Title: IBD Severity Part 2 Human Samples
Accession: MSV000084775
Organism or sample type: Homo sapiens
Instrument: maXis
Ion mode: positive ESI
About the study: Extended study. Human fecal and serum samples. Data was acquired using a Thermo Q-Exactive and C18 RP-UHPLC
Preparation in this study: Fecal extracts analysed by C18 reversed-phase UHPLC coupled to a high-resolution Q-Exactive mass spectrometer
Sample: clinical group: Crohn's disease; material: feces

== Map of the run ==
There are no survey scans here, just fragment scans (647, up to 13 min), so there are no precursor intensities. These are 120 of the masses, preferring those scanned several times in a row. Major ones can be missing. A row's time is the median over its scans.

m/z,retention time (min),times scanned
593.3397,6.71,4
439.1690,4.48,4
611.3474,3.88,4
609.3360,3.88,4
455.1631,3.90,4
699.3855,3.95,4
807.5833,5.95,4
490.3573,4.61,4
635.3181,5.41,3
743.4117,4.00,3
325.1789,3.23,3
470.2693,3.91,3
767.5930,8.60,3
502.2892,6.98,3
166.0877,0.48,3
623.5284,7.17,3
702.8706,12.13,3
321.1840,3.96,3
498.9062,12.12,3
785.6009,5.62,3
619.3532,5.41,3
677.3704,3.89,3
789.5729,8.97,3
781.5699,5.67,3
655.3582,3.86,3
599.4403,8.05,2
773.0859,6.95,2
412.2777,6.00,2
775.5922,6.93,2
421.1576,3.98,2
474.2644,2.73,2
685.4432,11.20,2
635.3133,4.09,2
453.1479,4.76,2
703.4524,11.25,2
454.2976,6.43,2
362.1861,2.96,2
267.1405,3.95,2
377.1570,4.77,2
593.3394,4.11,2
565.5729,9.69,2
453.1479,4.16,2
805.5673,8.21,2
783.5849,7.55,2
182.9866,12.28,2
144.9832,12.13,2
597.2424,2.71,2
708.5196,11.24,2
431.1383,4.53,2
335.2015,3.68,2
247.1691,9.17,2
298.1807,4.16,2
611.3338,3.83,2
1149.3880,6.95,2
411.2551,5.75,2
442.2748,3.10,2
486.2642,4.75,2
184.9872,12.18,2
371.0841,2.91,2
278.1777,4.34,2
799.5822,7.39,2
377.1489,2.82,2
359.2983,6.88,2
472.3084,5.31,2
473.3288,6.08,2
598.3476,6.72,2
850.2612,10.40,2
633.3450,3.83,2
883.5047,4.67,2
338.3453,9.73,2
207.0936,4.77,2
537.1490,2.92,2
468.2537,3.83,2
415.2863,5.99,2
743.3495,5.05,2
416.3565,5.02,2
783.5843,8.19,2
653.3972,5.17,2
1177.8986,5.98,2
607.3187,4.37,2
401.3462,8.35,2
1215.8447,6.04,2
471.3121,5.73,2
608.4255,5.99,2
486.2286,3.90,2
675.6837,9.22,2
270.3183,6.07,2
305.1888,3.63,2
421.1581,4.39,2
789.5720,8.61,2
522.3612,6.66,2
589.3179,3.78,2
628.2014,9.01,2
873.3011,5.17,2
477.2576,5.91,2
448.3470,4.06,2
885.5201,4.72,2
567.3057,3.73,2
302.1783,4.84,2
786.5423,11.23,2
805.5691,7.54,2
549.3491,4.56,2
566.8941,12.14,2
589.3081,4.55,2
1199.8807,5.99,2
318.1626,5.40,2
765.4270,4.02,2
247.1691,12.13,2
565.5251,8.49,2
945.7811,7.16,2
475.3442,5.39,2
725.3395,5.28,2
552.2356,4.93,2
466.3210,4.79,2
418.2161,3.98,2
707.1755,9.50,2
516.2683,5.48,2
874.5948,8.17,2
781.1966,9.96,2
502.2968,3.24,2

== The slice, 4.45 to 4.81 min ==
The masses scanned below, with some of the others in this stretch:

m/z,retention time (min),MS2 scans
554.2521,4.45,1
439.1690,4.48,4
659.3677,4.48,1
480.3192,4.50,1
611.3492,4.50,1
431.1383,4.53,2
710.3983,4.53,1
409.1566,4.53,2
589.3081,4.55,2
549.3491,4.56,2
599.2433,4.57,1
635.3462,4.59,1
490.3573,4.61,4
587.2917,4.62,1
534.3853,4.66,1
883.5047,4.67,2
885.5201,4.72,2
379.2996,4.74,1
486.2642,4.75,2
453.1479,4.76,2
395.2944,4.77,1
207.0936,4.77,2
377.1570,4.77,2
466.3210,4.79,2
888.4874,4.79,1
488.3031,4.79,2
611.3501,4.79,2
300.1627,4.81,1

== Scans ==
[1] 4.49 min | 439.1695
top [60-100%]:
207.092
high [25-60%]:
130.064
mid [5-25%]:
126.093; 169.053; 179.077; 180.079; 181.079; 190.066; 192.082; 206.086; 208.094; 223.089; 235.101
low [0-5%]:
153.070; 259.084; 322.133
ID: Tentatively CC(O)CCc1nc(Cl)c(CO)n1Cc1ccc(-c2ccccc2-c2nn[nH]n2)cc1 or a related isomer (C22H23ClN6O2, [M+H]+). A better scan would help confirm this.
Ranked candidates for C22H23ClN6O2 [M+H]+: 0.37 CC(O)CCc1nc(Cl)c(CO)n1Cc1ccc(-c2ccccc2-c2nn[nH]n2)cc1; 0.05 CCCC(O)c1nc(Cl)c(CO)n1Cc1ccc(-c2ccccc2-c2nn[nH]n2)cc1; 0.58 not listed

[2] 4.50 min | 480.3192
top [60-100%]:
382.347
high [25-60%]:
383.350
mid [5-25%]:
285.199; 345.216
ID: Likely formula C27H45NO4S ([M+H]+, ion C27H46NO4S+). Class: Steroids and steroid derivatives.

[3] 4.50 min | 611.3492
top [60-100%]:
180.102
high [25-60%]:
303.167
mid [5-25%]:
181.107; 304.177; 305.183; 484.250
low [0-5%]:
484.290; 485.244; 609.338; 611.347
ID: Peaks explained: 485.244 C30H33N2O4+, 303.167 C12H23N4O5+, 180.102 C10H14NO2+. Likely formula C33H46N4O7 ([M+H]+, ion C33H47N4O7+).

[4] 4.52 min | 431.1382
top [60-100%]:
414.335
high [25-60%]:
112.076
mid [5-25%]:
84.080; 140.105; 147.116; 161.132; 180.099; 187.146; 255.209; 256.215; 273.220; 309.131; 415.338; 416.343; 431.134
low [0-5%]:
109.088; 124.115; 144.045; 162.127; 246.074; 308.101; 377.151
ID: Ion formula C20H25ClN2NaO5+; adduct and structure open. This ion alone may not settle the call. Much of the strong signal is not assigned to this ion.

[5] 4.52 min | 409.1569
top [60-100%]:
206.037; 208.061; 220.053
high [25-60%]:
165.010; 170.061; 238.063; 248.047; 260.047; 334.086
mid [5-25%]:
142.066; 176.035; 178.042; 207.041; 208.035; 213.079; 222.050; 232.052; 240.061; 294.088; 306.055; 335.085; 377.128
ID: Fragment formulas: 260.047 C14H11ClNO2+, 238.063 C12H13ClNO2+, 220.053 C12H11ClNO+, 206.037 C11H9ClNO+, 170.061 C11H8NO+, 165.010 C9H6ClO+. [M+H]+ of C20H25ClN2O5: amlodipine, CCOC(=O)C1=C(COCCN)NC(C)=C(C(=O)OC)C1c1ccccc1Cl.
Ranked candidates for C20H25ClN2O5 [M+H]+: 0.97 amlodipine, CCOC(=O)C1=C(COCCN)NC(C)=C(C(=O)OC)C1c1ccccc1Cl; 0.03 not listed

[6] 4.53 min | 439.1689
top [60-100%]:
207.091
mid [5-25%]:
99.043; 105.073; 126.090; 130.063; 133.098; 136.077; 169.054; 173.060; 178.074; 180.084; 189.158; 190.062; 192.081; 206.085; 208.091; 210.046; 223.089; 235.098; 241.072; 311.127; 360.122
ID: Assigned ions: 223.089 C13H16ClO+, 207.091 C14H11N2+, 192.081 C14H10N+. Likely formula C22H23ClN6O2 ([M+H]+, ion C22H24ClN6O2+).

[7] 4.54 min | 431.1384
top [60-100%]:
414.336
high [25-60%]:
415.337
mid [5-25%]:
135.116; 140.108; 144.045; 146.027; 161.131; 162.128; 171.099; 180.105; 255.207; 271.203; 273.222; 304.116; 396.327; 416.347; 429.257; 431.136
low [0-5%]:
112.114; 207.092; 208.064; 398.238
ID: Elutes with scan 5, and together they fit one molecule, C20H25ClN2O5, as [M+H]+ there and [M+Na]+ here. The ion is then C20H25ClN2NaO5+.

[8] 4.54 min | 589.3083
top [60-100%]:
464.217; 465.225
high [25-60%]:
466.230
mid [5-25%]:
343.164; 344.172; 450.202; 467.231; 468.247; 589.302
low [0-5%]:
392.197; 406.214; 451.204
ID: Peaks explained: 465.225 C28H33O6+, 464.217 C26H30N3O5+, 450.202 C25H28N3O5+, 343.164 C19H23N2O4+. Likely formula C33H40N4O6 ([M+H]+, ion C33H41N4O6+). Class: Tetrapyrroles and derivatives.
Ranked candidates for C33H40N4O6 [M+H]+: 0.13 CC=C1C(=CC2=NC(=Cc3[nH]c(CC4NC(=O)C(CC)=C4C)c(C)c3CCC(=O)O)C(CCC(=O)O)=C2C)NC(=O)C1C (in silico); 0.87 not listed

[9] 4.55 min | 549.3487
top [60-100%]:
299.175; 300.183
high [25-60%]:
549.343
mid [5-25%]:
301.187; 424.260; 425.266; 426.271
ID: Likely formula C32H44N4O4 ([M+H]+, ion C32H45N4O4+). A better scan would help confirm this.

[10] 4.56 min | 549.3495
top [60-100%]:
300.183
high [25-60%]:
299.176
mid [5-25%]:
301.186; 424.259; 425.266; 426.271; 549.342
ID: Likely formula C32H44N4O4 ([M+H]+, ion C32H45N4O4+). A better scan would help confirm this.

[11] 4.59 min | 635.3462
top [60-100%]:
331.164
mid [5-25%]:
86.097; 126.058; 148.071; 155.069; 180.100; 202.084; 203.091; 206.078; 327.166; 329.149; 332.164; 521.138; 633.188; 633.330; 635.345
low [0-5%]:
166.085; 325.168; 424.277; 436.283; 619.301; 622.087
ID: Best ion formula, uncertain: C33H48N4NaO7+. This ion alone may not settle the call.

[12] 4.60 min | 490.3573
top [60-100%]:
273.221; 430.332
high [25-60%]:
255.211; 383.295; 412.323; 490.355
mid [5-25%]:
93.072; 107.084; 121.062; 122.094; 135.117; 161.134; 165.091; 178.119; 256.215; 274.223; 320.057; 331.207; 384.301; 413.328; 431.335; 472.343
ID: Assigned ions: 430.332 C27H44NO3+, 383.295 C26H39O2+, 273.221 C19H29O+. Likely formula C29H47NO5 ([M+H]+, ion C29H48NO5+). Class: Steroids and steroid derivatives.
Ranked candidates for C29H47NO5 [M+H]+: 0.15 CC(=O)OC1CC(CO)CNC12OC1CC3C4CCC5CC(O)CCC5(C)C4CCC3(C)C1C2C (in silico); 0.03 CC(=O)OC1CCC2(C)C(CCC3C2CCC2(C)C3CC3OC4(NCC(CO)CC4O)C(C)C32)C1 (in silico); 0.82 not listed

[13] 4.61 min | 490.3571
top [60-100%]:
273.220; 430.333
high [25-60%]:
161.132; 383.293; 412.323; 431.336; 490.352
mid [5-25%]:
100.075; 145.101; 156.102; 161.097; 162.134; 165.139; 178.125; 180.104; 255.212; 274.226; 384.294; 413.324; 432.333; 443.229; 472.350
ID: Ion formula C29H48NO5+; adduct and structure open. A better scan would help confirm this.

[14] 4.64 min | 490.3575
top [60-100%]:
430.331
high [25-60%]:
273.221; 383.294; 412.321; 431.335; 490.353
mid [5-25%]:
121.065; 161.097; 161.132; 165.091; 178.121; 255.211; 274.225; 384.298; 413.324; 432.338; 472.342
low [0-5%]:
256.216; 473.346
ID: Fragment formulas: 430.331 C27H44NO3+, 273.221 C19H29O+. Likely formula C29H47NO5 ([M+H]+, ion C29H48NO5+). Class: Steroids and steroid derivatives.
Ranked candidates for C29H47NO5 [M+H]+: 0.15 CC(=O)OC1CC(CO)CNC12OC1CC3C4CCC5CC(O)CCC5(C)C4CCC3(C)C1C2C (in silico); 0.03 CC(=O)OC1CCC2(C)C(CCC3C2CCC2(C)C3CC3OC4(NCC(CO)CC4O)C(C)C32)C1 (in silico); 0.82 not listed

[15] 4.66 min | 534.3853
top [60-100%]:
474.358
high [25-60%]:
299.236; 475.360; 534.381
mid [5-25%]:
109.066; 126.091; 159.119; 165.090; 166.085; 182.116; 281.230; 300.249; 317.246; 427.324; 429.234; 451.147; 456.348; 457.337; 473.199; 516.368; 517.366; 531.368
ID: Precursor loses C2H4O2 to 474.358. Best ion formula, uncertain: C31H52NO6+. A better scan would help confirm this.

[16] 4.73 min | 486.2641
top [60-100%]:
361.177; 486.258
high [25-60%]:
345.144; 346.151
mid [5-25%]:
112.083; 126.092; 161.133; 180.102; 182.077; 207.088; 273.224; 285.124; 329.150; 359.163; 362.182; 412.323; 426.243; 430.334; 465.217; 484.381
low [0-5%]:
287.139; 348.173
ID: Small ions: 161.133 C12H17+, 126.092 C7H12NO+. Ranked ion formulas (unconfirmed): C26H36N3O6+ 0.34. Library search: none.

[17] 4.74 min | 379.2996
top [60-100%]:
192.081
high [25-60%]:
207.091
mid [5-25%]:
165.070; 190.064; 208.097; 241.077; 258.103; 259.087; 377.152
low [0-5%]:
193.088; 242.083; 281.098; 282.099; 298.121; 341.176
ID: Best ion formula, uncertain: C22H39N2O3+. A better scan would help confirm this.

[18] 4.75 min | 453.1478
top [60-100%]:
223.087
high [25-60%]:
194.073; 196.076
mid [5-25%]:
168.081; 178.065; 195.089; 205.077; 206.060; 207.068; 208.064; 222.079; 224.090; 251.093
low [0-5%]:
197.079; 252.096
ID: Fragments: 223.087 C14H11N2O+, 194.073 C11H13ClN+. Likely formula C22H21ClN6O3 ([M+H]+, ion C22H22ClN6O3+). Class: Benzene and substituted derivatives.
Ranked candidates for C22H21ClN6O3 [M+H]+: 0.09 CCCCc1nc(Cl)c(C(=O)O)n1Cc1ccc(-c2ccccc2-c2nn[nH]n2)c(O)c1 (in silico); 0.08 CCCCc1nc(Cl)c(C(=O)O)n1Cc1ccc(-c2ccc(O)cc2-c2nn[nH]n2)cc1; 0.04 CCCCc1nc(Cl)c(C(=O)O)n1Cc1ccc(-c2cc(O)ccc2-c2nn[nH]n2)cc1 (in silico); 0.79 not listed

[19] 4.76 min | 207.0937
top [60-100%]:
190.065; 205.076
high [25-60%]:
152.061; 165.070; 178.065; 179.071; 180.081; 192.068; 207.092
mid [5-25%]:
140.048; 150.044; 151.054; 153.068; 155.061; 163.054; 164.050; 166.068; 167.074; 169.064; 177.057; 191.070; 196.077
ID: Precursor loses NH3 to 190.065, HCN to 180.081. Fragment formulas: 190.065 C14H8N+, 180.081 C13H10N+, 178.065 C13H8N+, 165.070 C13H9+, 163.054 C13H7+, 151.054 C12H7+. Ion formula C14H11N2+; adduct and structure open. Possibly formed in the source.

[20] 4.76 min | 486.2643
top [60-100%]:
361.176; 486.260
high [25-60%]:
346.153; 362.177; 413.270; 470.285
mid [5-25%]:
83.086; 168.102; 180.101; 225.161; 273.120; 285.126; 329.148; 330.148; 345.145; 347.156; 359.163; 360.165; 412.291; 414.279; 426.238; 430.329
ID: Precursor loses C2H4O2 to 426.238. Small ions: 168.102 C9H14NO2+, 83.086 C6H11+. Formula: undetermined. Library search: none.

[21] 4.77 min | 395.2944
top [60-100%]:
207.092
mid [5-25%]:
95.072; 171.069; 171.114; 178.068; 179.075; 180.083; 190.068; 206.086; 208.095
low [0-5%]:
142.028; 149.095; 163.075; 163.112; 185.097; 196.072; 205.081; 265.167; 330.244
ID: Best ion formula, uncertain: C22H39N2O4+. A better scan would help confirm this.

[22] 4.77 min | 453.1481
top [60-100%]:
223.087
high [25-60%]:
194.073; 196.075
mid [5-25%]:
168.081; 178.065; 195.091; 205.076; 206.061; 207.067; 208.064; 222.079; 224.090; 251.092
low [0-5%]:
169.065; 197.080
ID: Likely formula C22H21ClN6O3 ([M+H]+, ion C22H22ClN6O3+).
Ranked candidates for C22H21ClN6O3 [M+H]+: 0.09 CCCCc1nc(Cl)c(C(=O)O)n1Cc1ccc(-c2ccccc2-c2nn[nH]n2)c(O)c1 (in silico); 0.08 CCCCc1nc(Cl)c(C(=O)O)n1Cc1ccc(-c2ccc(O)cc2-c2nn[nH]n2)cc1; 0.04 CCCCc1nc(Cl)c(C(=O)O)n1Cc1ccc(-c2cc(O)ccc2-c2nn[nH]n2)cc1 (in silico); 0.79 not listed

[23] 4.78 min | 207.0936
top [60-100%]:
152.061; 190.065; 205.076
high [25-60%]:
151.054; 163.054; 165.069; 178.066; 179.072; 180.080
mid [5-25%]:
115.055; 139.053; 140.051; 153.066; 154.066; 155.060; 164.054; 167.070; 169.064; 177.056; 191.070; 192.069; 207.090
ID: Precursor loses NH3 to 190.065, HCN to 180.080. Assigned product ions: 190.065 C14H8N+, 180.080 C13H10N+, 165.069 C13H9+. Ion formula C14H11N2+; adduct and structure open. Possibly formed in the source.

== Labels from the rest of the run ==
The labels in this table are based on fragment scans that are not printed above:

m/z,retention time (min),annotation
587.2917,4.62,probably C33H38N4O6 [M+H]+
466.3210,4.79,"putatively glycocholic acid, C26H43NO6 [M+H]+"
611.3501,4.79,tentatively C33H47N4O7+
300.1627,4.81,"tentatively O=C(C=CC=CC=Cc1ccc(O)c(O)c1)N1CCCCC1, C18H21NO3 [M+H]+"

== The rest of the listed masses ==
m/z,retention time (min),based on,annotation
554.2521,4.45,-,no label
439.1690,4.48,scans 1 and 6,"tentatively CC(O)CCc1nc(Cl)c(CO)n1Cc1ccc(-c2ccccc2-c2nn[nH]n2)cc1 or an isomer, C22H23ClN6O2 [M+H]+"
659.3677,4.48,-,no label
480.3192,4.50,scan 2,probably C27H45NO4S [M+H]+
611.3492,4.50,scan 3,probably C33H46N4O7 [M+H]+
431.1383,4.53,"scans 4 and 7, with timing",probably [M+Na]+ of the molecule that gives 409.1566 (amlodipine)
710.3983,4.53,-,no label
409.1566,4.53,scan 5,"amlodipine, C20H25ClN2O5 [M+H]+"
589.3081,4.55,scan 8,probably C33H40N4O6 [M+H]+
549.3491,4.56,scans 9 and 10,probably C32H44N4O4 [M+H]+
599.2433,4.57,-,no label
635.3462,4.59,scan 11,tentatively C33H48N4NaO7+
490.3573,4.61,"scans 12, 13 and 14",probably C29H47NO5 [M+H]+
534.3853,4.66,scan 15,tentatively C31H52NO6+
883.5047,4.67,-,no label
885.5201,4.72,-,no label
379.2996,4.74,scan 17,tentatively C22H39N2O3+
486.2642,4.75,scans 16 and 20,no label
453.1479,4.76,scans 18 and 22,probably C22H21ClN6O3 [M+H]+
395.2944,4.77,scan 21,tentatively C22H39N2O4+
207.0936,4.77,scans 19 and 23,C14H11N2+
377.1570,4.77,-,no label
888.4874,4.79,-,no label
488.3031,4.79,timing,probably [M+Na]+ of the molecule that gives 466.3210 (putatively glycocholic acid)

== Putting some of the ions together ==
- At 4.53 min, 2 masses probably come from one molecule, amlodipine (C20H25ClN2O5): 409.1566 [M+H]+ and 431.1383 [M+Na]+.
- At 4.79 min, 2 masses probably come from one molecule, putatively glycocholic acid (C26H43NO6): 466.3210 [M+H]+ and 488.3031 [M+Na]+.